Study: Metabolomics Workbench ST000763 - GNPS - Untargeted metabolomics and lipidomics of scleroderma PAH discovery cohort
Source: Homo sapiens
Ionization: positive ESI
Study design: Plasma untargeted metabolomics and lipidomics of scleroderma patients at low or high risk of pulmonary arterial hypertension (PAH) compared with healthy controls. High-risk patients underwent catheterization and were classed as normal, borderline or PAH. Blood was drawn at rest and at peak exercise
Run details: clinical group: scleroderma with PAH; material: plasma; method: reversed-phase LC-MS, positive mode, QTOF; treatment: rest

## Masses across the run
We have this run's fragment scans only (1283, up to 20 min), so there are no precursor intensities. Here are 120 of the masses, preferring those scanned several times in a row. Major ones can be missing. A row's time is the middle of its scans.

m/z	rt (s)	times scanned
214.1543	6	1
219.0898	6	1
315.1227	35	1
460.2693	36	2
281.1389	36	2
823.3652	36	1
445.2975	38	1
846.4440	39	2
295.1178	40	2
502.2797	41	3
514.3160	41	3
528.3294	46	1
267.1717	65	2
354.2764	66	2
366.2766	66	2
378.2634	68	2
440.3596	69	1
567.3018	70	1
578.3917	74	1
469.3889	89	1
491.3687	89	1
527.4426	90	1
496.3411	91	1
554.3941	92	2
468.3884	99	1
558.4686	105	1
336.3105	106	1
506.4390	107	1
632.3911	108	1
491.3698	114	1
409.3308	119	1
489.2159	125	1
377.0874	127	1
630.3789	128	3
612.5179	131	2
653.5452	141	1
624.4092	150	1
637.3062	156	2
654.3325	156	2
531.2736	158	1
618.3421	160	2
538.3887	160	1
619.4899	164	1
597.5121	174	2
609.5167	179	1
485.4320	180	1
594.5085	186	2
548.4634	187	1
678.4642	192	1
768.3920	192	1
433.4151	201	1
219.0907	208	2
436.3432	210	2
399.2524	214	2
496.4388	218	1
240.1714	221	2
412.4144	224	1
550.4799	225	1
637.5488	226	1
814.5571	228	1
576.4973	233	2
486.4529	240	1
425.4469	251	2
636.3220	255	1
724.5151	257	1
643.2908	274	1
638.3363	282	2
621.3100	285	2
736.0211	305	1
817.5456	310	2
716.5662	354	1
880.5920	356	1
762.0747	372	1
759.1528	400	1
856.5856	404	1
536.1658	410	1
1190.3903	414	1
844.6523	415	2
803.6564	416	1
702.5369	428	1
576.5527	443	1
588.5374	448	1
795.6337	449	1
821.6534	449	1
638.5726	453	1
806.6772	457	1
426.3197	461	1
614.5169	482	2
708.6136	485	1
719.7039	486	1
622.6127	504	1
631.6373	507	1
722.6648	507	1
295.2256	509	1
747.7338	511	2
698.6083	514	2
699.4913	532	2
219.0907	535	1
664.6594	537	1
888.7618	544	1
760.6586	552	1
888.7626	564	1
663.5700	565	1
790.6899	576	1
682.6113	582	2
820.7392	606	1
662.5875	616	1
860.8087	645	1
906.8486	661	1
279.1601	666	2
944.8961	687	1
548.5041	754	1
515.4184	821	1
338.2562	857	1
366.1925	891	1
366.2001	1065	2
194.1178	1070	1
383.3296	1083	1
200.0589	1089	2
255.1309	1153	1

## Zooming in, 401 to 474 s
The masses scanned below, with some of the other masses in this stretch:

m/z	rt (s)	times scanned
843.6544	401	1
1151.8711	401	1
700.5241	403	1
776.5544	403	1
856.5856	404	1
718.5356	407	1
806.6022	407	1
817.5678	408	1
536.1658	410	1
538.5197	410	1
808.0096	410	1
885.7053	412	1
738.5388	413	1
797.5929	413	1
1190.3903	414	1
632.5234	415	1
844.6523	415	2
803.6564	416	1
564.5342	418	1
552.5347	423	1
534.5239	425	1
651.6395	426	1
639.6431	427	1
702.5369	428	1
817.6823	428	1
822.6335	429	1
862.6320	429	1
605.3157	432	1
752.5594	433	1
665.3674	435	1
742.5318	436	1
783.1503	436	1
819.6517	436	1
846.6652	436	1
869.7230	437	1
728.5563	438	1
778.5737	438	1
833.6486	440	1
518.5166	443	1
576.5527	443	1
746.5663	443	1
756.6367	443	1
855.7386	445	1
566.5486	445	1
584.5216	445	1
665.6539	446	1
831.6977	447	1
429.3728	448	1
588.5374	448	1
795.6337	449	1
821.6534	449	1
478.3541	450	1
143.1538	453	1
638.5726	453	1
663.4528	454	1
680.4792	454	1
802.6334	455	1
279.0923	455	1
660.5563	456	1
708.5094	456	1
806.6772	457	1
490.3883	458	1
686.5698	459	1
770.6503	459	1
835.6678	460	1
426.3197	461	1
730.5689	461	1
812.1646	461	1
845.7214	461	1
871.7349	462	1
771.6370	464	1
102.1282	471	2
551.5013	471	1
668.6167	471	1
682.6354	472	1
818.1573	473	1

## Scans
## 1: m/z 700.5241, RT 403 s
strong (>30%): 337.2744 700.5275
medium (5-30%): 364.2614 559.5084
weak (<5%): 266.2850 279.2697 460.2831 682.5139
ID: Tentatively the lipid PE O-34:3 (C39H74NO7P, [M+H]+). Confidence 0.58.
Fragment ions: m/z 700.5275 precursor; m/z 559.5084 C37H67O3+; m/z 460.2831 C23H43NO6P+; m/z 364.2614 C18H39NO4P+; m/z 337.2744 C21H37O3+; m/z 279.2697 C19H35O+; m/z 266.2850 C18H36N+

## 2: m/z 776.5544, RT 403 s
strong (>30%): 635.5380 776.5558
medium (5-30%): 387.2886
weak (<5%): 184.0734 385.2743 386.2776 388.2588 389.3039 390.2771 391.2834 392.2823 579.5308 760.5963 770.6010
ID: Composition C45H79NO7P+; not identified further.

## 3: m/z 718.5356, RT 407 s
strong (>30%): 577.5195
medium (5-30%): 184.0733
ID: Best ion formula, uncertain: C39H77NO8P+. Confidence 0.81.
Fragment ions: m/z 577.5195 C37H69O4+; m/z 184.0733 C5H15NO4P+

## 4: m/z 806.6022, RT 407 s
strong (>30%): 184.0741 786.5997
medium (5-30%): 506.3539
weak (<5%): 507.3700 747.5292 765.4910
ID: Best ion formula, uncertain: C47H85NO7P+. This scan alone may not settle the call.

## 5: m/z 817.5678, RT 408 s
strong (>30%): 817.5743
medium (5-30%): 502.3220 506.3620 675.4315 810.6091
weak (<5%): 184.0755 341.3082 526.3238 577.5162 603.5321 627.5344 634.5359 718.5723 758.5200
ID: Best ion formula, uncertain: C46H83NaO8P+. Another ion of the same compound would help confirm this.

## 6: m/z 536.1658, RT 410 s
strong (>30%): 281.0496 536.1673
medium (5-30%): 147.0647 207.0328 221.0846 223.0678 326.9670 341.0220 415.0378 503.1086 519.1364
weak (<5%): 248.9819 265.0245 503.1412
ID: Likely siloxane background ion. Confidence 0.95.

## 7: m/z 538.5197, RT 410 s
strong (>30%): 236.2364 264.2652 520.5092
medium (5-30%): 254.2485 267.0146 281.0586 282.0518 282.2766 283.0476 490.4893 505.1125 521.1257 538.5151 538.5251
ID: Composition C34H68NO3+; not identified further. This scan alone may not settle the call.

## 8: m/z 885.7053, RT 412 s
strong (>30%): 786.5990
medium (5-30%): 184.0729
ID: Tentatively the lipid PC 42:3 (C50H94NO8P, [M+NH4]+). Confidence 0.68.
Fragment ions: m/z 786.5990 C44H85NO8P+ loss of C6H13N; m/z 184.0729 C5H15NO4P+

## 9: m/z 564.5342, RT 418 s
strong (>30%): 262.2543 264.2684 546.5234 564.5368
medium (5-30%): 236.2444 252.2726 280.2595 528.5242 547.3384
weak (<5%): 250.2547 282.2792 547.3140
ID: Level 3: Cer 36:2;O2 | C36H69NO3 | [M+H]+.
Fragment ions: m/z 564.5368 precursor; m/z 546.5234 C36H68NO2+ loss of H2O; m/z 282.2792 C18H36NO+; m/z 264.2684 C18H34N+; m/z 262.2543 C18H32N+

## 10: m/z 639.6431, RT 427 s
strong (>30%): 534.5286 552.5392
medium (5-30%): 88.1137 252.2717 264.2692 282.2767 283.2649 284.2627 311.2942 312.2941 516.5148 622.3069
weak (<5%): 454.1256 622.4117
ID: Ranked ion formulas (unconfirmed): C40H83N2O3+ 0.10.

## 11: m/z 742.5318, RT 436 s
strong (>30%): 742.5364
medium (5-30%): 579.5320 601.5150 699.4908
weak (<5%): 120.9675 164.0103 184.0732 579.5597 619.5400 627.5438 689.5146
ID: Best ion formula, uncertain: C39H78NNaO8P+. Confidence 0.87.
Fragment ions: m/z 742.5364 precursor; m/z 699.4908 C37H73NaO8P+ loss of C2H5N; m/z 627.5438 C36H77NaO4P+; m/z 601.5150 C37H70NaO4+

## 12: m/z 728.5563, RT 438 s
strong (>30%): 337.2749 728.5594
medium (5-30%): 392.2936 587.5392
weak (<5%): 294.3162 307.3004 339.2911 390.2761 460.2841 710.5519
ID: Tentatively the lipid PE O-36:3 (C41H78NO7P, [M+H]+). Confidence 0.52.
Fragment ions: m/z 728.5594 precursor; m/z 587.5392 C39H71O3+; m/z 460.2841 C23H43NO6P+; m/z 339.2911 C21H39O3+; m/z 337.2749 C21H37O3+; m/z 307.3004 C21H39O+

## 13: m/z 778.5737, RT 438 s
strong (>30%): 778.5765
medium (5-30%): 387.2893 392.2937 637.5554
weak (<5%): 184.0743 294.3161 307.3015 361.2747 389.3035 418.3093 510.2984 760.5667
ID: Tentatively the lipid PE O-40:6 (C45H80NO7P, [M+H]+). Confidence 0.55.
Fragment ions: m/z 778.5765 precursor; m/z 760.5667 C45H79NO6P+ loss of H2O; m/z 510.2984 C27H45NO6P+; m/z 387.2893 C25H39O3+; m/z 361.2747 C23H37O3+

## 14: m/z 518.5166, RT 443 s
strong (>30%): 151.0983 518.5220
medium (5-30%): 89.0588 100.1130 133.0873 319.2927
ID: By mass alone: 100.1130 C6H14N+, 89.0588 C4H9O2+. Possible markers: 89.0588 (polyethylene glycol unit).

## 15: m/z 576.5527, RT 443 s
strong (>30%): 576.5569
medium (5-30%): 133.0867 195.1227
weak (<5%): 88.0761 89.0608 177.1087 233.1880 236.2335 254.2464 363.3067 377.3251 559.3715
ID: Best ion formula, uncertain: C34H74NO5+. This scan alone may not settle the call. Confidence 0.60.
Chance of each structure for C34H70O5 [M+NH4]+: CCCCCCCCCCCCCCCCCCCCCCCCCCOCCOCCOCCOCCO (in silico) 0.09; CCCCCCCCCCCCCOCCOCCOCCOCCOCCCCCCCCCCCCC 0.04; something else 0.87
Fragment ions: m/z 576.5569 precursor; m/z 377.3251 C21H45O5+; m/z 195.1227 C8H19O5+

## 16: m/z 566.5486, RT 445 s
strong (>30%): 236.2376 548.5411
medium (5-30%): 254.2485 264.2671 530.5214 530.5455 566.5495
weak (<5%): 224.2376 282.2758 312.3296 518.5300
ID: Composition C36H72NO3+; not identified further. Confidence 1.00. Class: Sphingolipids.
Fragment ions: m/z 566.5495 precursor; m/z 548.5411 C36H70NO2+ loss of H2O; m/z 264.2671 C18H34N+; m/z 254.2485 C16H32NO+; m/z 236.2376 C16H30N+

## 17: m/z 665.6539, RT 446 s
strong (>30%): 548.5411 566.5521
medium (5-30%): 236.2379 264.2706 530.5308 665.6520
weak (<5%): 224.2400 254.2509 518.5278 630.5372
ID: Probably Cer 42:2;O2, C42H81NO3, as [M+NH4]+. Confidence 0.75.
Fragment ions: m/z 665.6520 precursor; m/z 566.5521 C36H72NO3+ loss of C6H13N; m/z 548.5411 C36H70NO2+; m/z 264.2706 C18H34N+; m/z 236.2379 C16H30N+

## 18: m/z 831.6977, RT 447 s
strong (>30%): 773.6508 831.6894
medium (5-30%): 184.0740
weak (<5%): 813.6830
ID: Probably SM 42:1;O3, C47H95N2O7P, as [M+H]+. This scan alone may not settle the call. Confidence 0.70.
Fragment ions: m/z 831.6894 precursor; m/z 773.6508 C44H90N2O6P+ loss of C3H6O; m/z 184.0740 C5H15NO4P+

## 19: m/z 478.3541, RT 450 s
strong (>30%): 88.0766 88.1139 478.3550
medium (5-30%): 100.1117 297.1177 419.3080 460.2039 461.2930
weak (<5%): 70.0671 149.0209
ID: By mass alone: 100.1117 C6H14N+, 88.0766 C4H10NO+.

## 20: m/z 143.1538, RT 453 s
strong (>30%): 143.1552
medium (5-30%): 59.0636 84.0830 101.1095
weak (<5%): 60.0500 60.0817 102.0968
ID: Best ion formula, uncertain: C8H19N2+. This spectrum alone may not be enough to confirm it.

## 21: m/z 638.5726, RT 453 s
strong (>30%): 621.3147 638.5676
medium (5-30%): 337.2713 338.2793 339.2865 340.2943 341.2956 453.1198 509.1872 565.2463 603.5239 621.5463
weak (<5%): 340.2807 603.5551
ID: Composition C39H76NO5+; not identified further. This scan alone may not settle the call.

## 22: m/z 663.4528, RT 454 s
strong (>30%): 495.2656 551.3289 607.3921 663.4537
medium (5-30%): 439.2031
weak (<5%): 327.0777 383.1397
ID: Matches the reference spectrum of Tris(2,4-di-tert-butylphenyl)phosphate. Formula C42H63O4P, ion [M+H]+, structure CC(C)(C)c1ccc(OP(=O)(Oc2ccc(C(C)(C)C)cc2C(C)(C)C)Oc2ccc(C(C)(C)C)cc2C(C)(C)C)c(C(C)(C)C)c1. (Organic acids and derivatives > Organic phosphoric acids and derivatives).
Fragment ions: m/z 663.4537 precursor; m/z 607.3921 C38H56O4P+ loss of C4H8; m/z 551.3289 C34H48O4P+; m/z 495.2656 C30H40O4P+; m/z 439.2031 C26H32O4P+; m/z 383.1397 C22H24O4P+

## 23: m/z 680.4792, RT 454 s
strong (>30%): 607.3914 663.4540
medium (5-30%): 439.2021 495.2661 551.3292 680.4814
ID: Appears at about the same time as scan 22, and together they fit one molecule, C42H63O4P, as [M+H]+ there and [M+NH4]+ here. Likely Tris(2,4-di-tert-butylphenyl)phosphate, CC(C)(C)c1ccc(OP(=O)(Oc2ccc(C(C)(C)C)cc2C(C)(C)C)Oc2ccc(C(C)(C)C)cc2C(C)(C)C)c(C(C)(C)C)c1 (C42H63O4P, [M+NH4]+). Confidence 0.73.
Chance of each structure for C42H63O4P [M+NH4]+: Tris(2,4-di-tert-butylphenyl)phosphate, CC(C)(C)c1ccc(OP(=O)(Oc2ccc(C(C)(C)C)cc2C(C)(C)C)Oc2ccc(C(C)(C)C)cc2C(C)(C)C)c(C(C)(C)C)c1 0.73; tris(3,5-ditert-butylphenyl) phosphate, CC(C)(C)c1cc(OP(=O)(Oc2cc(C(C)(C)C)cc(C(C)(C)C)c2)Oc2cc(C(C)(C)C)cc(C(C)(C)C)c2)cc(C(C)(C)C)c1 0.04; something else 0.23
Fragment ions: m/z 680.4814 precursor; m/z 663.4540 C42H64O4P+ loss of NH3; m/z 607.3914 C38H56O4P+ loss of C4H11N; m/z 551.3292 C34H48O4P+; m/z 495.2661 C30H40O4P+; m/z 439.2021 C26H32O4P+

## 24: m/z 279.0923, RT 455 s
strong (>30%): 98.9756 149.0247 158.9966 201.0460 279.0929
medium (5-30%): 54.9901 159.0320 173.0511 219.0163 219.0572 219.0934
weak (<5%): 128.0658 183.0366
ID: Likely metal adduct ion. Confidence 0.56.

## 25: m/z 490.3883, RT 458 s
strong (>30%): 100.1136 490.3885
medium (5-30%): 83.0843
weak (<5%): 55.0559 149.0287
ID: Best ion formula, uncertain: C30H52NO4+. This scan alone may not settle the call.

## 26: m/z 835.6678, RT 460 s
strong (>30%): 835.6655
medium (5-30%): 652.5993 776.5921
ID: [M+Na]+ of SM 42:2;O2, C47H93N2O6P. Confidence 0.95.
Fragment ions: m/z 835.6655 precursor; m/z 776.5921 C44H84NNaO6P+ loss of C3H9N

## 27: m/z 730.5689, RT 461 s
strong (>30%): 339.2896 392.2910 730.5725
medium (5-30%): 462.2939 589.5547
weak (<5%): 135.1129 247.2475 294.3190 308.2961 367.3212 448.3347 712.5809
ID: Tentatively the lipid PE O-36:2 (C41H80NO7P, [M+H]+). Confidence 0.54.
Fragment ions: m/z 730.5725 precursor; m/z 589.5547 C39H73O3+; m/z 392.2910 C20H43NO4P+; m/z 367.3212 C23H43O3+; m/z 339.2896 C21H39O3+

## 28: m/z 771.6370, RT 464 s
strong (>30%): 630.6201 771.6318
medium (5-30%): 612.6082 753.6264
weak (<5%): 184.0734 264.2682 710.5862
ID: Precursor loses H2O to 753.6264, C2H8NO4P to 630.6201.

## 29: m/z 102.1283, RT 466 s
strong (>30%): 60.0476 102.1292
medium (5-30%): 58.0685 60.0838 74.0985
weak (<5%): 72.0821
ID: Best ion formula, uncertain: C6H16N+.

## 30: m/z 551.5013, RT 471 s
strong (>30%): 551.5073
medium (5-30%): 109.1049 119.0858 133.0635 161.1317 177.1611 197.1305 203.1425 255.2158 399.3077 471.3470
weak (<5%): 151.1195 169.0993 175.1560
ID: By mass alone: 119.0858 C9H11+.

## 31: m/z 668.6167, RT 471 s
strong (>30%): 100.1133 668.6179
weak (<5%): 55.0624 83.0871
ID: Best ion formula, uncertain: C41H82NO5+. Confidence 0.53.
Fragment ions: m/z 668.6179 precursor; m/z 100.1133 C6H14N+

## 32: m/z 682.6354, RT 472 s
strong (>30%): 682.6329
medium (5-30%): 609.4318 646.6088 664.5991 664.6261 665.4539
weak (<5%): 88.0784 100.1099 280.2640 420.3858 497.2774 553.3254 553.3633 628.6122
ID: Best ion formula, uncertain: C42H84NO5+. This scan alone may not settle the call.

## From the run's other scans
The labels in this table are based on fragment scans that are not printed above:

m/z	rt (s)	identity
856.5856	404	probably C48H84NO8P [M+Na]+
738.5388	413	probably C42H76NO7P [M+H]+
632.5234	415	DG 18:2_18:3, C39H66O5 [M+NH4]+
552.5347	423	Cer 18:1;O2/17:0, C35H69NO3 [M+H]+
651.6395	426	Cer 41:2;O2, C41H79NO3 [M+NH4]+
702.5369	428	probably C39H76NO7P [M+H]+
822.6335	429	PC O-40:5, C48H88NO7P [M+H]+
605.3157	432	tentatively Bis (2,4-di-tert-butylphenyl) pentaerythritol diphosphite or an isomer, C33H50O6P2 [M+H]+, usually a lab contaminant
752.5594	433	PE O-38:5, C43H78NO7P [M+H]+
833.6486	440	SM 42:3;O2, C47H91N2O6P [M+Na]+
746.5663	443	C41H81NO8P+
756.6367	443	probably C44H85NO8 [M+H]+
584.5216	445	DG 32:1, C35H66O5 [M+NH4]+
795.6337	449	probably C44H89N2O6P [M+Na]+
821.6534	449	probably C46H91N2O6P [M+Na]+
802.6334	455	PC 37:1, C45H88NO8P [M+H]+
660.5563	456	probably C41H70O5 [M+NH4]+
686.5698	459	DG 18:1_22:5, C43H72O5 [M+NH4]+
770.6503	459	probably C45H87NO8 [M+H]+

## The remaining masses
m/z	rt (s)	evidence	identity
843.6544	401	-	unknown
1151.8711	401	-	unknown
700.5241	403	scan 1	tentatively PE O-34:3, C39H74NO7P [M+H]+
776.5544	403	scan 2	probably C45H79NO7P+
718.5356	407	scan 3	tentatively C39H77NO8P+
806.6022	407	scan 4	tentatively C47H85NO7P+
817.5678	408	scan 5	tentatively C46H83NaO8P+
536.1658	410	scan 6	probably a siloxane background ion
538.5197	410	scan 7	probably C34H68NO3+
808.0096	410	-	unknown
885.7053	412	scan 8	tentatively PC 42:3, C50H94NO8P [M+NH4]+
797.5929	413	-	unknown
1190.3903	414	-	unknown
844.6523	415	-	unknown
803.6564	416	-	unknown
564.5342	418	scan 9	Cer 36:2;O2, C36H69NO3 [M+H]+
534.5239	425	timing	probably [M+H-H2O]+ of the molecule that gives 552.5347 (Cer 18:1;O2/17:0)
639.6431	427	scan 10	unknown
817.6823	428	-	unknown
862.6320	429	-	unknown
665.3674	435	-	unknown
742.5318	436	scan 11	tentatively C39H78NNaO8P+
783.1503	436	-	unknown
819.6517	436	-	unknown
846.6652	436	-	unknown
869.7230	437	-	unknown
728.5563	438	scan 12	tentatively PE O-36:3, C41H78NO7P [M+H]+
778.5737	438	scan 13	tentatively PE O-40:6, C45H80NO7P [M+H]+
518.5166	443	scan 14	unknown
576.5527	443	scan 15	tentatively C34H74NO5+
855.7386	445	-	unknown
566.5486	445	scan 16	C36H72NO3+
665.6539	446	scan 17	likely Cer 42:2;O2, C42H81NO3 [M+NH4]+
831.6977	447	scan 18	likely SM 42:1;O3, C47H95N2O7P [M+H]+
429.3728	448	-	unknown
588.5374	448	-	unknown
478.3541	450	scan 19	unknown
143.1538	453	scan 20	tentatively C8H19N2+
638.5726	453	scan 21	probably C39H76NO5+
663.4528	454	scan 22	putatively Tris(2,4-di-tert-butylphenyl)phosphate, C42H63O4P [M+H]+, usually a lab contaminant
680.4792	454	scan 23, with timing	probably [M+NH4]+ of the molecule that gives 663.4528 (putatively Tris(2,4-di-tert-butylphenyl)phosphate), usually a lab contaminant
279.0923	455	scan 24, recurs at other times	probably a metal adduct ion (perhaps background, or a peak's tail)
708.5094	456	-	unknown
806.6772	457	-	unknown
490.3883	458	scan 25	tentatively C30H52NO4+
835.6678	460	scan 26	SM 42:2;O2, C47H93N2O6P [M+Na]+
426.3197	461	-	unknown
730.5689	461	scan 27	tentatively PE O-36:2, C41H80NO7P [M+H]+
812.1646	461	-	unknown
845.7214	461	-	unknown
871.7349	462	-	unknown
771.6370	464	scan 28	unknown
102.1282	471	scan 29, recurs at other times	tentatively C6H16N+ (perhaps background, or a peak's tail)
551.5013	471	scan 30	unknown
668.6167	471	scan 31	tentatively C41H82NO5+
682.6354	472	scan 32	tentatively C42H84NO5+
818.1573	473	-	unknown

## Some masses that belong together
- At 423 s, 2 masses probably come from one molecule, Cer 18:1;O2/17:0 (C35H69NO3): 552.5347 [M+H]+ and 534.5239 [M+H-H2O]+.
- At 454 s, 2 masses probably come from one molecule, putatively Tris(2,4-di-tert-butylphenyl)phosphate (C42H63O4P), usually a lab contaminant: 663.4528 [M+H]+ and 680.4792 [M+NH4]+.